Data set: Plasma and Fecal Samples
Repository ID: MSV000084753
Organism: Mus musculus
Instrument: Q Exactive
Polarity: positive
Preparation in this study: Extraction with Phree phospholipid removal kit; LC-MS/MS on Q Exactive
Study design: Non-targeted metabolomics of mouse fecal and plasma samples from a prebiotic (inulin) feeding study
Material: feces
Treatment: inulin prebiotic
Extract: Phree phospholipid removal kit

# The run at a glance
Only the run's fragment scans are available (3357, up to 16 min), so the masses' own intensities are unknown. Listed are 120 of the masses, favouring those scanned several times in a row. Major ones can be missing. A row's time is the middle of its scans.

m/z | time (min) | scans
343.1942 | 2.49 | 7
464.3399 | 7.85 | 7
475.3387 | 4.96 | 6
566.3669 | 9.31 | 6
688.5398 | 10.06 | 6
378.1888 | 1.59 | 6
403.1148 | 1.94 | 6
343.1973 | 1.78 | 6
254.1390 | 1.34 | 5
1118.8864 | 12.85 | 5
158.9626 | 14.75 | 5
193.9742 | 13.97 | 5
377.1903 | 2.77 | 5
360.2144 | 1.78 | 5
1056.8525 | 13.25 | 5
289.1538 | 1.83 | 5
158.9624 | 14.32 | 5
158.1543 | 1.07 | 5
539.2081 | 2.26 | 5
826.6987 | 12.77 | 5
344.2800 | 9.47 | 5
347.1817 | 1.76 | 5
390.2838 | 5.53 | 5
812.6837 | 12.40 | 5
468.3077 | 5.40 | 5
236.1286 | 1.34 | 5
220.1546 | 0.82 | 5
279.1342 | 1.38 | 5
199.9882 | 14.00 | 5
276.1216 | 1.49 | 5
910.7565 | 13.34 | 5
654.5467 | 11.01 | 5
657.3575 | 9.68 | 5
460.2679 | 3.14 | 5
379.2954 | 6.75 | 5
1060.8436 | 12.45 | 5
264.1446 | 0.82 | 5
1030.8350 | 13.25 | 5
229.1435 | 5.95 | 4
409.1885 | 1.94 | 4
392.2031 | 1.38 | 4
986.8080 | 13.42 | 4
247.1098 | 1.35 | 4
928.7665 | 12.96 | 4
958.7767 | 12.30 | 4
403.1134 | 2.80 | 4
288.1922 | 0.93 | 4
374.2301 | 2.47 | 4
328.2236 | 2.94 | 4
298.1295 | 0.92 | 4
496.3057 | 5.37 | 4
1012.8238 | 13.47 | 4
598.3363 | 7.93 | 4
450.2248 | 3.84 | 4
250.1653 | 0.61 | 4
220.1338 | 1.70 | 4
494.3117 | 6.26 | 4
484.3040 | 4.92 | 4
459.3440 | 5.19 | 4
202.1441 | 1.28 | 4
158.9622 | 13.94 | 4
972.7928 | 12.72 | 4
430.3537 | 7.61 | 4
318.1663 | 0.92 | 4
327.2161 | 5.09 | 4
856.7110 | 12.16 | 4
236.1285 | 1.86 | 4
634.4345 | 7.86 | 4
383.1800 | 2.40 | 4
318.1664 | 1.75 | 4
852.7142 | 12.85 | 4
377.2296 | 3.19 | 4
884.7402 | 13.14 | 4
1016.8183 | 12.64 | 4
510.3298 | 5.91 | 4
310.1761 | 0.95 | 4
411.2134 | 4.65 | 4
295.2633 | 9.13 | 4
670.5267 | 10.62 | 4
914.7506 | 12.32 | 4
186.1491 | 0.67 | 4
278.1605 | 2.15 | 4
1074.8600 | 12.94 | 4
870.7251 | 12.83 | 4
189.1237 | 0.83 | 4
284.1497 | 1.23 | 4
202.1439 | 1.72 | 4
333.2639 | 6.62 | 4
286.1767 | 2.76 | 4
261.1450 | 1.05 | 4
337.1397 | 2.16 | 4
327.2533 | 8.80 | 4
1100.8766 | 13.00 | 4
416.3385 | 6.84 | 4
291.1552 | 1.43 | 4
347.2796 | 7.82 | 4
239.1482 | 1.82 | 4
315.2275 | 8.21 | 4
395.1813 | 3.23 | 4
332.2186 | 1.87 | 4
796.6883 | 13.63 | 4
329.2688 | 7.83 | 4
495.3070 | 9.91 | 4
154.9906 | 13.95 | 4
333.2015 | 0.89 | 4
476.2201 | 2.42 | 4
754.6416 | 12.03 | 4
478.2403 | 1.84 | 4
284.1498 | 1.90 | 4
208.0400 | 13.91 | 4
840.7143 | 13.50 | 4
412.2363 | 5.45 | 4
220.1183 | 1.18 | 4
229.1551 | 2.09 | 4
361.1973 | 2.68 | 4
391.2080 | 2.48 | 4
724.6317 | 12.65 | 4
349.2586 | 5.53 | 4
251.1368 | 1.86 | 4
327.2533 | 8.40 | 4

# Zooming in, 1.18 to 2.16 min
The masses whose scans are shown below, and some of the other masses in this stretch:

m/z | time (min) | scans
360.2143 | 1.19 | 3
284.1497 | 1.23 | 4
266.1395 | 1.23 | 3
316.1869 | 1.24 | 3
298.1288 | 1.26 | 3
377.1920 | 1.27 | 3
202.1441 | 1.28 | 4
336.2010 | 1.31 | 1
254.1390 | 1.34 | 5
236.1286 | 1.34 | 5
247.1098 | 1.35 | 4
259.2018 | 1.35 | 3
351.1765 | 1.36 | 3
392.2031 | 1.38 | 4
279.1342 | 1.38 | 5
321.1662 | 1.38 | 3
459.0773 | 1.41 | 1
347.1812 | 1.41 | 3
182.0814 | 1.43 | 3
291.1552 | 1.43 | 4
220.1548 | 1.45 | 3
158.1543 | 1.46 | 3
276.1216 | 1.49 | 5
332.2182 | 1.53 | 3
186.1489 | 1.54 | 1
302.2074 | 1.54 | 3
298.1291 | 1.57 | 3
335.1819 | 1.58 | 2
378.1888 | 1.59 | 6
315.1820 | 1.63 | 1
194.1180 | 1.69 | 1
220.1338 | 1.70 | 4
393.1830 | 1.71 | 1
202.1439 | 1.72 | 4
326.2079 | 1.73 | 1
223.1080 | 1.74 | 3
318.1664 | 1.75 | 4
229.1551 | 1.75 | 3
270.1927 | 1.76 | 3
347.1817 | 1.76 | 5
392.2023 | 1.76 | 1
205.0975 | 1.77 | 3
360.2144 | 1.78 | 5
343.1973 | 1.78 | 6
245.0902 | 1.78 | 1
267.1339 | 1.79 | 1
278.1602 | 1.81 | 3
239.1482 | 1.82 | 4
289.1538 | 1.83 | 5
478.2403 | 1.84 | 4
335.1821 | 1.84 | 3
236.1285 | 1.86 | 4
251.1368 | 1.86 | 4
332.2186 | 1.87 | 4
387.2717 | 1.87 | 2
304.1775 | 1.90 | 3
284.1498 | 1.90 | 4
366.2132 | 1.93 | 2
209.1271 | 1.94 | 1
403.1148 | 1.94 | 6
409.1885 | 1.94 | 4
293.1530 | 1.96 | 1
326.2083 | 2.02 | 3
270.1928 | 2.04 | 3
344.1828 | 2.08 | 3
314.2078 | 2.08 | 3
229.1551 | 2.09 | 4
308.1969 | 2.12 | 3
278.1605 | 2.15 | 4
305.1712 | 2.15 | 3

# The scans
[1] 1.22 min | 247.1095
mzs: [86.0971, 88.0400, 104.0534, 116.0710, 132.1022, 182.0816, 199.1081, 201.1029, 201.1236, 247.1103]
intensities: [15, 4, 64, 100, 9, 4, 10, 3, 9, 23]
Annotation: [M+H]+ of C10H18N2O3S; probably Methionylproline, CSCCC(N)C(=O)N1CCCC1C(=O)O or a near isomer.
Peaks: 86.0971 C5H12N+ (C5H7NO3S lost); 88.0400 C3H6NO2+ (C7H13NOS lost); 104.0534 C4H10NS+ (C6H9NO3 lost); 116.0710 C5H10NO2+ (C5H9NOS lost); 132.1022 C6H14NO2+ (C4H5NOS lost); 199.1081 C9H15N2O3+ (CH4S lost); 201.1236 C9H17N2O3+ (CH2S lost); 247.1103 C10H19N2O3S+ precursor

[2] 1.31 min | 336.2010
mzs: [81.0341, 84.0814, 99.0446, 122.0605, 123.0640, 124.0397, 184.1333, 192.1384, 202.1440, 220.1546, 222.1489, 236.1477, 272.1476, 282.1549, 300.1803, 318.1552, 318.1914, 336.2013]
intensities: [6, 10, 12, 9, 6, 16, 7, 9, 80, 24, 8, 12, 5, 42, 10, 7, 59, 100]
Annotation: Best ion formula, uncertain: C15H30NO7+. This scan alone may not settle the call.
Peaks: 81.0341 C5H5O+; 84.0814 C5H10N+; 99.0446 C5H7O2+; 122.0605 C7H8NO+; 124.0397 C6H6NO2+; 184.1333 C10H18NO2+ (C5H12O5 lost); 192.1384 C12H18NO+; 202.1440 C10H20NO3+ (C5H10O4 lost); 220.1546 C10H22NO4+ (C5H8O3 lost); 222.1489 C13H20NO2+; 282.1549 C11H24NO7+ (C4H6 lost); 300.1803 C15H26NO5+ (2 H2O lost); 318.1914 C15H28NO6+ (H2O lost); 336.2013 C15H30NO7+ precursor

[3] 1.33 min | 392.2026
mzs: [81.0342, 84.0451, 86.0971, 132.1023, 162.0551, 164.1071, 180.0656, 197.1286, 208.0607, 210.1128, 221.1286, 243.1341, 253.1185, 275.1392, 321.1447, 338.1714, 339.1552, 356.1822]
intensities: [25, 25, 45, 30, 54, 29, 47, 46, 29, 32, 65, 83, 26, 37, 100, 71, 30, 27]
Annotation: Composition C16H30N3O8+; not identified further. Another ion of the same compound would help confirm this.
Peaks: 81.0342 C5H5O+; 84.0451 C4H6NO+; 86.0971 C5H12N+; 132.1023 C6H14NO2+; 162.0551 C9H8NO2+; 164.1071 C10H14NO+; 180.0656 C9H10NO3+; 197.1286 C10H17N2O2+ (C6H13NO6 lost); 208.0607 C10H10NO4+; 210.1128 C11H16NO3+ (C5H14N2O5 lost); 243.1341 C11H19N2O4+ (C5H11NO4 lost); 275.1392 C15H19N2O3+; 321.1447 C16H21N2O5+; 338.1714 C16H24N3O5+ (3 H2O lost); 339.1552 C16H23N2O6+ (2 H2O + NH3 lost); 356.1822 C16H26N3O6+ (2 H2O lost)

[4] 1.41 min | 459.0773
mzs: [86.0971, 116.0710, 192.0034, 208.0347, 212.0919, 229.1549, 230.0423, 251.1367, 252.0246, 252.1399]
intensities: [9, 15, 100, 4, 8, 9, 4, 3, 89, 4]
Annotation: Low-mass fragments fit 116.0710 C5H10NO2+, 86.0971 C5H12N+. No formula scored well. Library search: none.

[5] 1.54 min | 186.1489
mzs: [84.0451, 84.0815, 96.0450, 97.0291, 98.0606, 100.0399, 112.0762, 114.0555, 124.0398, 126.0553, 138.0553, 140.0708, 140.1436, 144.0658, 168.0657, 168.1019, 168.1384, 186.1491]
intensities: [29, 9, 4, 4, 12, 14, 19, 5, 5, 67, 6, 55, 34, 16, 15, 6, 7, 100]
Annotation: Likely formula C10H19NO2 ([M+H]+, ion C10H20NO2+).

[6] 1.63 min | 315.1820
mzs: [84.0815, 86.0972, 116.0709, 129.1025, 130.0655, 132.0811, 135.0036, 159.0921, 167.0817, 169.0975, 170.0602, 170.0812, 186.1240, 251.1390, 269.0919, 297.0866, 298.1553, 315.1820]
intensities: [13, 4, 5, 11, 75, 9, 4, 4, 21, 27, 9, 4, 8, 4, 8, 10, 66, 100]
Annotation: Likely formula C17H22N4O2 ([M+H]+, ion C17H23N4O2+).
Peaks: 84.0815 C5H10N+; 86.0972 C5H12N+; 116.0709 C5H10NO2+ (C12H13N3 lost); 129.1025 C6H13N2O+ (C11H10N2O lost); 130.0655 C9H8N+ (C8H15N3O2 lost); 132.0811 C9H10N+ (C8H13N3O2 lost); 159.0921 C10H11N2+ (C7H12N2O2 lost); 167.0817 C8H11N2O2+ (C9H12N2 lost); 169.0975 C8H13N2O2+ (C9H10N2 lost); 170.0602 C11H8NO+ (C6H15N3O lost); 186.1240 C8H16N3O2+ (C9H7N lost); 298.1553 C17H20N3O2+ (NH3 lost); 315.1820 C17H23N4O2+ precursor

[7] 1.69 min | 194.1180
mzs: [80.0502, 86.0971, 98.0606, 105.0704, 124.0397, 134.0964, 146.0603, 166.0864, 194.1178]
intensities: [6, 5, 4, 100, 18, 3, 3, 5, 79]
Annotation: Composition C11H16NO2+; not identified further.
Peaks: 80.0502 C5H6N+ (C6H10O2 lost); 86.0971 C5H12N+ (C6H4O2 lost); 105.0704 C8H9+ (C3H7NO2 lost); 124.0397 C6H6NO2+ (C5H10 lost); 166.0864 C9H12NO2+ (C2H4 lost); 194.1178 C11H16NO2+ precursor

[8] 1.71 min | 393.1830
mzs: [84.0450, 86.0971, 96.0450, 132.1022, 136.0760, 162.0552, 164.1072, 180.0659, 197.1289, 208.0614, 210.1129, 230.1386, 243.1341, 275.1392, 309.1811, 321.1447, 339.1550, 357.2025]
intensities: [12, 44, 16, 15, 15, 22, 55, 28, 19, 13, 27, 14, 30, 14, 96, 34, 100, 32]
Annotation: Low-mass fragments fit 136.0760 C8H10NO+, 96.0450 C5H6NO+, 86.0971 C5H12N+, 84.0450 C4H6NO+. Commonly read as 86.0971 (leucine or isoleucine immonium), though other structures fit. Candidate ion formulas, none certain: C20H29N2O4S+ 0.16. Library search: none.

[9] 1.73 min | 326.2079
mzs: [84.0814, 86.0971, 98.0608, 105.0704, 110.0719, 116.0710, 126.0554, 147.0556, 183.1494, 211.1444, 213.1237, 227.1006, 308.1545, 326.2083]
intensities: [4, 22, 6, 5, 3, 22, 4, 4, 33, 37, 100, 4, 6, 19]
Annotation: [M+H]+ of C16H27N3O4; a weak lead is Ile-Pro-Pro, CCC(C)C(N)C(=O)N1CCCC1C(=O)N1CCCC1C(=O)O or something close to it. Class: Polypeptides.
Structure candidates for C16H27N3O4 [M+H]+, most likely first: Ile-Pro-Pro, CCC(C)C(N)C(=O)N1CCCC1C(=O)N1CCCC1C(=O)O 24%; Leu-Pro-Pro, CC(C)CC(N)C(=O)N1CCCC1C(=O)N1CCCC1C(=O)O 22%; not listed 54%
Peaks: 84.0814 C5H10N+; 86.0971 C5H12N+; 98.0608 C5H8NO+; 105.0704 C8H9+; 116.0710 C5H10NO2+; 183.1494 C10H19N2O+ (C6H9NO3 lost); 211.1444 C11H19N2O2+ (C5H9NO2 lost); 213.1237 C10H17N2O3+ (C6H11NO lost); 326.2083 C16H28N3O4+ precursor

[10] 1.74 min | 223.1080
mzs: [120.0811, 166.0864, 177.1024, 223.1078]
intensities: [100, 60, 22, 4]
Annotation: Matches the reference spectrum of Glycyl-L-phenylalanine. Formula C11H14N2O3, ion [M+H]+, structure NCC(=O)NC(Cc1ccccc1)C(=O)O.
Peaks: 120.0811 C8H10N+ phenylalanine immonium; 166.0864 C9H12NO2+ (piece *NC(Cc1ccccc1)C(=O)O); 177.1024 C10H13N2O+ (CH2O2 lost); 223.1078 C11H15N2O3+ precursor

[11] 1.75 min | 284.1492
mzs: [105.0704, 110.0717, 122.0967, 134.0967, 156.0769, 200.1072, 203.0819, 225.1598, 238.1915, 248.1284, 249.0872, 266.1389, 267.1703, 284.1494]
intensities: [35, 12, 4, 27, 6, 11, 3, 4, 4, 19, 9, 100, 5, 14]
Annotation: Likely formula C14H21NO5 ([M+H]+, ion C14H22NO5+).
Peaks: 105.0704 C8H9+ (C6H13NO5 lost); 134.0967 C9H12N+ (C5H10O5 lost); 200.1072 C13H14NO+; 248.1284 C14H18NO3+ (2 H2O lost); 266.1389 C14H20NO4+ (H2O lost); 284.1494 C14H22NO5+ precursor

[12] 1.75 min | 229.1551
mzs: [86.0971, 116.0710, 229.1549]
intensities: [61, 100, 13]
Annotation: Likely formula C11H20N2O3 ([M+H]+, ion C11H21N2O3+).
Structure candidates for C11H20N2O3 [M+H]+, most likely first: H-Ile-Pro-OH, CCC(C)C(N)C(=O)N1CCCC1C(=O)O 29%; Leucylproline, CC(C)CC(N)C(=O)N1CCCC1C(=O)O 17%; not listed 54%
Peaks: 86.0971 C5H12N+ (C6H9NO3 lost); 116.0710 C5H10NO2+ (C6H11NO lost); 229.1549 C11H21N2O3+ precursor

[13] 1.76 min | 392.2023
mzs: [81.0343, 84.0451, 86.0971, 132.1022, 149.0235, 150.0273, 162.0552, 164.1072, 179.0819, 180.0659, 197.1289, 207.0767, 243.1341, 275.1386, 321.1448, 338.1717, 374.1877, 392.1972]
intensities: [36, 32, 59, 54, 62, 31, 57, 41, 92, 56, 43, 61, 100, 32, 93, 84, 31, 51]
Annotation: Losses from the precursor: 3 H2O to 338.1717. Low-mass fragments fit 86.0971 C5H12N+, 84.0451 C4H6NO+, 81.0343 C5H5O+. Commonly read as 86.0971 (leucine or isoleucine immonium), 84.0451 (glutamate or glutamine fragment), though other structures fit. Candidate ion formulas, none certain: C16H30N3O8+ 0.17. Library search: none.

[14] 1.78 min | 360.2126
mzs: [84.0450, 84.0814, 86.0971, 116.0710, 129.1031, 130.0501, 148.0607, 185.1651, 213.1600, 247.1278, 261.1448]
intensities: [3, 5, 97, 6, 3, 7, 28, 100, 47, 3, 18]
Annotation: Likely formula C16H29N3O6 ([M+H]+, ion C16H30N3O6+). Class: Polypeptides.
Structure candidates for C16H29N3O6 [M+H]+, most likely first: Leu-Val-Glu, CC(C)CC(N)C(=O)NC(C(=O)NC(CCC(=O)O)C(=O)O)C(C)C 18%; Ile-Val-Glu, CCC(C)C(N)C(=O)NC(C(=O)NC(CCC(=O)O)C(=O)O)C(C)C 9%; Val-Leu-Glu, CC(C)CC(NC(=O)C(N)C(C)C)C(=O)NC(CCC(=O)O)C(=O)O 4%; not listed 69%
Peaks: 84.0814 C5H10N+; 86.0971 C5H12N+; 116.0710 C5H10NO2+; 130.0501 C5H8NO3+; 148.0607 C5H10NO4+; 185.1651 C10H21N2O+ (C6H9NO5 lost); 213.1600 C11H21N2O2+ (C5H9NO4 lost); 261.1448 C11H21N2O5+ (C5H9NO lost)

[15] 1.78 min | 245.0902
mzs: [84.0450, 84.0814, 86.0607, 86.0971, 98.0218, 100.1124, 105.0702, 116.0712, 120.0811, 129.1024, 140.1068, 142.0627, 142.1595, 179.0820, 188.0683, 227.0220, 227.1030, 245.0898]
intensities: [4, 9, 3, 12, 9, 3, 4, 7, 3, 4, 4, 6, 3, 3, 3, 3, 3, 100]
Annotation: Appears at about the same time as scan 10, and together they fit one molecule, C11H14N2O3, as [M+H]+ there and [M+Na]+ here. The ion is then C11H14N2NaO3+.
Structure candidates for C11H14N2O3 [M+Na]+, most likely first: Glycyl-phenylalanine, NCC(=O)NC(Cc1ccccc1)C(=O)O 19%; not listed 81%
Peaks: 84.0450 C4H6NO+ (C7H8NNaO2 lost); 84.0814 C5H10N+ (C6H4NNaO3 lost); 86.0607 C4H8NO+ (C7H6NNaO2 lost); 86.0971 C5H12N+ (C6H2NNaO3 lost); 98.0218 C2H5NNaO2+ (C9H9NO lost); 105.0702 C8H9+ (C3H5N2NaO3 lost); 116.0712 C5H10NO2+ (C6H4NNaO lost); 120.0811 C8H10N+ (C3H4NNaO3 lost); 140.1068 C8H14NO+ (C3NNaO2 lost); 142.0627 C8H9NNa+ (C3H5NO3 lost); 179.0820 C9H11N2O2+ (C2H3NaO lost); 188.0683 C9H11NNaO2+ (C2H3NO lost); 245.0898 C11H14N2NaO3+ precursor

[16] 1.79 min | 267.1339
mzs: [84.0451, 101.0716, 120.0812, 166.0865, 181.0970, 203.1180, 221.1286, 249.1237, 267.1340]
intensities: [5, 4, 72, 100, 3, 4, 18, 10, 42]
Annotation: [M+H]+ of C13H18N2O4; probably H-Thr-Phe-OH, CC(O)C(N)C(=O)NC(Cc1ccccc1)C(=O)O or a near isomer.
Peaks: 84.0451 C4H6NO+ (C9H13NO3 lost); 101.0716 C4H9N2O+ (C9H10O3 lost); 120.0812 C8H10N+ (C5H9NO4 lost); 166.0865 C9H12NO2+ (C4H7NO2 lost); 221.1286 C12H17N2O2+ (CH2O2 lost); 249.1237 C13H17N2O3+ (H2O lost); 267.1340 C13H19N2O4+ precursor

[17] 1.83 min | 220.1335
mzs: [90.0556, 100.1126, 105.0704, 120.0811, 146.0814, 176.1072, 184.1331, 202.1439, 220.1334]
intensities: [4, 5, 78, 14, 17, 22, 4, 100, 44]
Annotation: Best ion formula, uncertain: C13H18NO2+. This scan alone may not settle the call.

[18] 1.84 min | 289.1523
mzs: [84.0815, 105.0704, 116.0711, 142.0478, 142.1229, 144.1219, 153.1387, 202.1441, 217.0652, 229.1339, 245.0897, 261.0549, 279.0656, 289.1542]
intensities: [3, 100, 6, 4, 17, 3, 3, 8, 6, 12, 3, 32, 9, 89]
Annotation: Composition C14H22N2NaO3+; not identified further. Another ion of the same compound would help confirm this.
Peaks: 105.0704 C8H9+ (C6H13N2NaO3 lost); 116.0711 C5H10NO2+ (C9H12NNaO lost); 142.0478 C4H9NNaO3+ (C10H13N lost); 142.1229 C8H16NO+ (C6H6NNaO2 lost); 202.1441 C10H20NO3+ (C4H2NNa lost); 229.1339 C14H17N2O+; 289.1542 C14H22N2NaO3+ precursor

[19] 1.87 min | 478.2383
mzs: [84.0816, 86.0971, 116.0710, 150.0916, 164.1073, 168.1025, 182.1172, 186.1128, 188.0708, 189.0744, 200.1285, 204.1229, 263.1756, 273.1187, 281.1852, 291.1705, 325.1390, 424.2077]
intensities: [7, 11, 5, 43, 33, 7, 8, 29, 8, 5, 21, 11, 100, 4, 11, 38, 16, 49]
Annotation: Losses from the precursor: 3 H2O to 424.2077. Low-mass fragments fit 86.0971 C5H12N+, 84.0816 C5H10N+. No formula scored well. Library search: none.

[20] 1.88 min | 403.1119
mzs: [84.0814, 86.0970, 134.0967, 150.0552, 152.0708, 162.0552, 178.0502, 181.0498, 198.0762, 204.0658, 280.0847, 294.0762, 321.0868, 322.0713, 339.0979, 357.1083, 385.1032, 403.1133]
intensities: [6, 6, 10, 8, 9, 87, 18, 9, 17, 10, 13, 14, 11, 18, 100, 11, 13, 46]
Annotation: Likely formula C19H18N2O8 ([M+H]+, ion C19H19N2O8+).
Peaks: 84.0814 C5H10N+; 86.0970 C5H12N+; 134.0967 C9H12N+; 150.0552 C8H8NO2+; 152.0708 C8H10NO2+; 162.0552 C9H8NO2+; 178.0502 C9H8NO3+; 181.0498 C9H9O4+; 198.0762 C9H12NO4+; 204.0658 C11H10NO3+ (C8H9NO5 lost); 280.0847 C16H12N2O3+•; 294.0762 C17H12NO4+ (C2H7NO4 lost); 321.0868 C18H13N2O4+; 322.0713 C18H12NO5+; 339.0979 C18H15N2O5+ (CH2O2 + H2O lost); 357.1083 C18H17N2O6+ (CH2O2 lost); 385.1032 C19H17N2O7+ (H2O lost); 403.1133 C19H19N2O8+ precursor

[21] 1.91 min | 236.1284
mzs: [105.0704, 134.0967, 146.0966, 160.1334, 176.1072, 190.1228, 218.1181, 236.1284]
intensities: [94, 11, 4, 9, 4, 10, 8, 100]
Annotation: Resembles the [M+H]+ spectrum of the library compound (CC(O)C(NCCc1ccccc1)C(=O)O, m/z 224.1281); the precursor differs by +C. (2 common, 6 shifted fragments) Ion C13H18NO3+, neutral C13H17NO3. The link is tentative.
Peaks: 105.0704 C8H9+ (C5H9NO3 lost); 146.0966 C10H12N+ (C3H6O3 lost); 176.1072 C11H14NO+ (C2H4O2 lost); 190.1228 C12H16NO+ (CH2O2 lost); 218.1181 C13H16NO2+ (H2O lost); 236.1284 C13H18NO3+ precursor

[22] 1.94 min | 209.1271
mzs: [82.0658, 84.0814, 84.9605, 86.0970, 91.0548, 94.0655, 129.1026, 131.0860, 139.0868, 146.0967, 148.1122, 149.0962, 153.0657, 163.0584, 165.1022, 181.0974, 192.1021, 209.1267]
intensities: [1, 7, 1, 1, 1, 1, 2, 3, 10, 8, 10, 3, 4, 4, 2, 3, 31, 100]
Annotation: Losses from the precursor: NH3 to 192.1021, C2H4 to 181.0974, C4H8 to 153.0657. Low-mass fragments fit 148.1122 C10H14N+, 146.0967 C10H12N+, 131.0860 C10H11+, 84.0814 C5H10N+. Commonly read as 84.0814 (lysine or pipecolate immonium), though other structures fit. No formula scored well. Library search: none.

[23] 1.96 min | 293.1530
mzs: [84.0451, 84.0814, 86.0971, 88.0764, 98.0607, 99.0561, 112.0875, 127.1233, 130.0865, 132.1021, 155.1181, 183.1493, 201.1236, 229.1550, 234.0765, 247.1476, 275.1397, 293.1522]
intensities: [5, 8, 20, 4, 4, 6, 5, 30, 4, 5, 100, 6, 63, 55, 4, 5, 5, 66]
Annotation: Candidate ion formulas, none certain: C12H25N2O4S+ 0.90. Top candidate: [M+H]+ of C12H24N2O4S. If C12H25N2O4S+: peaks explained: 247.1476 C11H23N2O2S+, 229.1550 C11H21N2O3+, 201.1236 C9H17N2O3+, 183.1493 C10H19N2O+, 155.1181 C8H15N2O+, 132.1021 C6H14NO2+, 130.0865 C6H12NO2+, 127.1233 C7H15N2+, 99.0561 C4H7N2O+, 98.0607 C5H8NO+, 86.0971 C5H12N+, 84.0814 C5H10N+, 84.0451 C4H6NO+. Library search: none.

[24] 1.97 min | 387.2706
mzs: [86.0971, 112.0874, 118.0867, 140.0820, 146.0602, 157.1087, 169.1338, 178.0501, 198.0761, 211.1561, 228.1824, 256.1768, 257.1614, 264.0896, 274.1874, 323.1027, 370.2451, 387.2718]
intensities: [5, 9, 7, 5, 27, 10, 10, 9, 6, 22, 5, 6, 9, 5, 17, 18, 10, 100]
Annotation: Best ion formula, uncertain: C17H35N6O4+.
Peaks: 86.0971 C5H12N+; 112.0874 C5H10N3+; 118.0867 C5H12NO2+; 140.0820 C6H10N3O+; 146.0602 C9H8NO+; 157.1087 C6H13N4O+; 169.1338 C9H17N2O+; 178.0501 C9H8NO3+; 198.0761 C9H12NO4+ (C8H23N5 lost); 211.1561 C10H19N4O+ (C7H16N2O3 lost); 228.1824 C10H22N5O+ (C7H13NO3 lost); 256.1768 C11H22N5O2+ (C6H13NO2 lost); 257.1614 C11H21N4O3+ (C6H14N2O lost); 274.1874 C11H24N5O3+ (C6H11NO lost); 370.2451 C17H32N5O4+ (NH3 lost); 387.2718 C17H35N6O4+ precursor

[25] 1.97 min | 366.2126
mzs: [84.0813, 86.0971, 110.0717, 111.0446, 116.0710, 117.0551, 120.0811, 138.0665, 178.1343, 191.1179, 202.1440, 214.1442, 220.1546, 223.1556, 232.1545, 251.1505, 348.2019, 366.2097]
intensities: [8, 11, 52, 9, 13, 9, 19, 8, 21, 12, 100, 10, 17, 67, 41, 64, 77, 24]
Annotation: Ion C16H32NO8+; neutral C16H31NO8, RDBE 2; structure open.
Peaks: 84.0813 C5H10N+; 86.0971 C5H12N+; 111.0446 C6H7O2+; 116.0710 C5H10NO2+; 117.0551 C5H9O3+; 120.0811 C8H10N+; 202.1440 C10H20NO3+ (C6H12O5 lost); 214.1442 C11H20NO3+ (C5H12O5 lost); 220.1546 C10H22NO4+ (C6H10O4 lost); 223.1556 C10H23O5+ (C6H9NO3 lost); 232.1545 C11H22NO4+ (C5H10O4 lost); 251.1505 C11H23O6+ (C5H9NO2 lost); 348.2019 C16H30NO7+ (H2O lost); 366.2097 C16H32NO8+ precursor

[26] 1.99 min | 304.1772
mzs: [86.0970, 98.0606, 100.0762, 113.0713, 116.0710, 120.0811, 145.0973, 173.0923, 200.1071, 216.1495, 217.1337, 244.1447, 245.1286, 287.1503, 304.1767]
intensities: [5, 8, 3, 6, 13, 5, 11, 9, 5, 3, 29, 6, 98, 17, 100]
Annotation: [M+H]+ of C15H21N5O2; probably N=C(N)NCCCC1NC(=O)C(Cc2ccccc2)NC1=O or a near isomer.
Peaks: 86.0970 C5H12N+; 98.0606 C5H8NO+; 113.0713 C5H9N2O+ (C10H13N3O lost); 116.0710 C5H10NO2+ (C10H12N4 lost); 120.0811 C8H10N+ (C7H12N4O2 lost); 145.0973 C6H13N2O2+ (C9H9N3 lost); 200.1071 C13H14NO+ (C2H8N4O lost); 217.1337 C13H17N2O+ (C2H5N3O lost); 244.1447 C14H18N3O+ (CH4N2O lost); 245.1286 C14H17N2O2+ (CH5N3 lost); 287.1503 C15H19N4O2+ (NH3 lost); 304.1767 C15H22N5O2+ precursor

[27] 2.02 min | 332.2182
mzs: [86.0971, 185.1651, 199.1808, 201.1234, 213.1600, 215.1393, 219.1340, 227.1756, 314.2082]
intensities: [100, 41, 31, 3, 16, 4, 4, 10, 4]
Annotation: Likely formula C15H29N3O5 ([M+H]+, ion C15H30N3O5+).
Structure candidates for C15H29N3O5 [M+H]+, most likely first: Ile-Ile-Ser, CCC(C)C(N)C(=O)NC(C(=O)NC(CO)C(=O)O)C(C)CC 9%; Ile-Leu-Ser, CCC(C)C(N)C(=O)NC(CC(C)C)C(=O)NC(CO)C(=O)O 8%; Leu-Ile-Ser, CCC(C)C(NC(=O)C(N)CC(C)C)C(=O)NC(CO)C(=O)O 7%; Leu-Leu-Ser, CC(C)CC(N)C(=O)NC(CC(C)C)C(=O)NC(CO)C(=O)O 5%; not listed 71%
Peaks: 86.0971 C5H12N+; 185.1651 C10H21N2O+ (C5H9NO4 lost); 199.1808 C11H23N2O+ (C4H7NO4 lost); 213.1600 C11H21N2O2+ (C4H9NO3 lost); 219.1340 C9H19N2O4+ (C6H11NO lost); 227.1756 C12H23N2O2+ (C3H7NO3 lost); 314.2082 C15H28N3O4+ (H2O lost)

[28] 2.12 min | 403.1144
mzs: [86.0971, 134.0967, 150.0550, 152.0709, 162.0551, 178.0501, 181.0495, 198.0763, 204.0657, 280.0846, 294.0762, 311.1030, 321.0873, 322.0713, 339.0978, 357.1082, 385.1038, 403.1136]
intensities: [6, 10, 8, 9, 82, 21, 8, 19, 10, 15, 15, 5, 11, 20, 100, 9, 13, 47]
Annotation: Likely formula C19H18N2O8 ([M+H]+, ion C19H19N2O8+).
Peaks: 86.0971 C5H12N+; 134.0967 C9H12N+; 150.0550 C8H8NO2+; 152.0709 C8H10NO2+; 162.0551 C9H8NO2+; 178.0501 C9H8NO3+; 181.0495 C9H9O4+; 198.0763 C9H12NO4+; 204.0657 C11H10NO3+ (C8H9NO5 lost); 280.0846 C16H12N2O3+•; 294.0762 C17H12NO4+ (C2H7NO4 lost); 311.1030 C17H15N2O4+ (C2H4O4 lost); 321.0873 C18H13N2O4+; 322.0713 C18H12NO5+; 339.0978 C18H15N2O5+ (CH2O2 + H2O lost); 357.1082 C18H17N2O6+ (CH2O2 lost); 385.1038 C19H17N2O7+ (H2O lost); 403.1136 C19H19N2O8+ precursor

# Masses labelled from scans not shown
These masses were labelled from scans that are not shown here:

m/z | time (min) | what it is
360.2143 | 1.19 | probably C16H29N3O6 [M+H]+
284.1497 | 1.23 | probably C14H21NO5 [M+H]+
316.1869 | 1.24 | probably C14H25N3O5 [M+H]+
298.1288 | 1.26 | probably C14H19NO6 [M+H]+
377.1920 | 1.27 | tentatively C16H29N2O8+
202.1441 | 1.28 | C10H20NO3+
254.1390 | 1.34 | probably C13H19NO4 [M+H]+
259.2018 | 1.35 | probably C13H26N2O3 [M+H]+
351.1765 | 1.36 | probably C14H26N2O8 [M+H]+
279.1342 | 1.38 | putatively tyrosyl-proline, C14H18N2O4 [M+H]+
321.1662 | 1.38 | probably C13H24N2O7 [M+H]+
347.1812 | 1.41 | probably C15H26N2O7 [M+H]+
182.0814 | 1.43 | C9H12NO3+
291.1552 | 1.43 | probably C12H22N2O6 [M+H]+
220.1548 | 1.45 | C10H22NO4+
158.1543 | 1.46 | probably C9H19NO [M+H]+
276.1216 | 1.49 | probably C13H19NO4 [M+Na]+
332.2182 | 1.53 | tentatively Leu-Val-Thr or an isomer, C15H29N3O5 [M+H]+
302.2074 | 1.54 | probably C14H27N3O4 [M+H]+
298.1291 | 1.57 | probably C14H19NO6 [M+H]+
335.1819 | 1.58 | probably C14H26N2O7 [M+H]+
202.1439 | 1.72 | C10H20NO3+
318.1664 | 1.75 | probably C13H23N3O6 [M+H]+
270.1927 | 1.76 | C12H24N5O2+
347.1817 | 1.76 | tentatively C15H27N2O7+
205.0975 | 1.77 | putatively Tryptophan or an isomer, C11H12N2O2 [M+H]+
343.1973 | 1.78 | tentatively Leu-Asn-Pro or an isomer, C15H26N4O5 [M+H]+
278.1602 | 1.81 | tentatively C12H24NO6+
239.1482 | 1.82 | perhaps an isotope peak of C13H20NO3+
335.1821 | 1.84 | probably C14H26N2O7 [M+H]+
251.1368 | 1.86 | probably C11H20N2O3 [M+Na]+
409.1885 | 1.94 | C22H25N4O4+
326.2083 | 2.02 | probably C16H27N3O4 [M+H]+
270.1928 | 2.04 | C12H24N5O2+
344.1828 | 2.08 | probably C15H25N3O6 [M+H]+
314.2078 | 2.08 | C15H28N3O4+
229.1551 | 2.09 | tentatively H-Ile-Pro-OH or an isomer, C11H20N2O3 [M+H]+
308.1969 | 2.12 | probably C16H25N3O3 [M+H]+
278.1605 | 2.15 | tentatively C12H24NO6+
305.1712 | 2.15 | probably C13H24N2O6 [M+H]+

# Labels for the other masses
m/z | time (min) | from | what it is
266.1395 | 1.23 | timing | probably [M+H-H2O]+ of the molecule that gives 284.1497 (C14H21NO5)
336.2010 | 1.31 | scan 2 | tentatively C15H30NO7+
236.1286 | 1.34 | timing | probably [M+H-H2O]+ of the molecule that gives 254.1390 (C13H19NO4)
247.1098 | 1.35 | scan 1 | likely Methionylproline or an isomer, C10H18N2O3S [M+H]+
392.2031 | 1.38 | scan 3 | probably C16H30N3O8+
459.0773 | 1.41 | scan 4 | no label
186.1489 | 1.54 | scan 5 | probably C10H19NO2 [M+H]+
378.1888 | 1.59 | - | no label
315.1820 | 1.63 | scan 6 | probably C17H22N4O2 [M+H]+
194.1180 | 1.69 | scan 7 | C11H16NO2+
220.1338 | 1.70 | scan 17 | tentatively C13H18NO2+
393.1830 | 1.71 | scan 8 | no label
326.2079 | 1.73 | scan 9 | tentatively Ile-Pro-Pro or an isomer, C16H27N3O4 [M+H]+
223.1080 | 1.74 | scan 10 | putatively Glycyl-L-phenylalanine, C11H14N2O3 [M+H]+
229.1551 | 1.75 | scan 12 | probably C11H20N2O3 [M+H]+
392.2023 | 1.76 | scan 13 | no label
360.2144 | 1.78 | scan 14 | probably C16H29N3O6 [M+H]+
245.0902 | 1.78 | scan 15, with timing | probably [M+Na]+ of the molecule that gives 223.1080 (putatively Glycyl-L-phenylalanine)
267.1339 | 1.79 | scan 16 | likely H-Thr-Phe-OH or an isomer, C13H18N2O4 [M+H]+
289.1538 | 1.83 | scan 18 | probably C14H22N2NaO3+
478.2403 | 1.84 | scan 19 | no label
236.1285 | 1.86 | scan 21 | probably C13H17NO3 [M+H]+
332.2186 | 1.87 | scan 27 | probably C15H29N3O5 [M+H]+
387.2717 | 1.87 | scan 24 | tentatively C17H35N6O4+
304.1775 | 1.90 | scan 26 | likely N=C(N)NCCCC1NC(=O)C(Cc2ccccc2)NC1=O or an isomer, C15H21N5O2 [M+H]+
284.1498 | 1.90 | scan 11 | probably C14H21NO5 [M+H]+
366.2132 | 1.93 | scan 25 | C16H32NO8+
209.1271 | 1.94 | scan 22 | no label
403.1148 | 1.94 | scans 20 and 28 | probably C19H18N2O8 [M+H]+
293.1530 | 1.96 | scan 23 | no label

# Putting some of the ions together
- At 1.23 min, 2 masses probably come from one molecule, C14H21NO5: 284.1497 [M+H]+ and 266.1395 [M+H-H2O]+.
- At 1.34 min, 2 masses probably come from one molecule, C13H19NO4: 254.1390 [M+H]+ and 236.1286 [M+H-H2O]+.
- At 1.74 min, 2 masses probably come from one molecule, putatively Glycyl-L-phenylalanine (C11H14N2O3): 223.1080 [M+H]+ and 245.0902 [M+Na]+.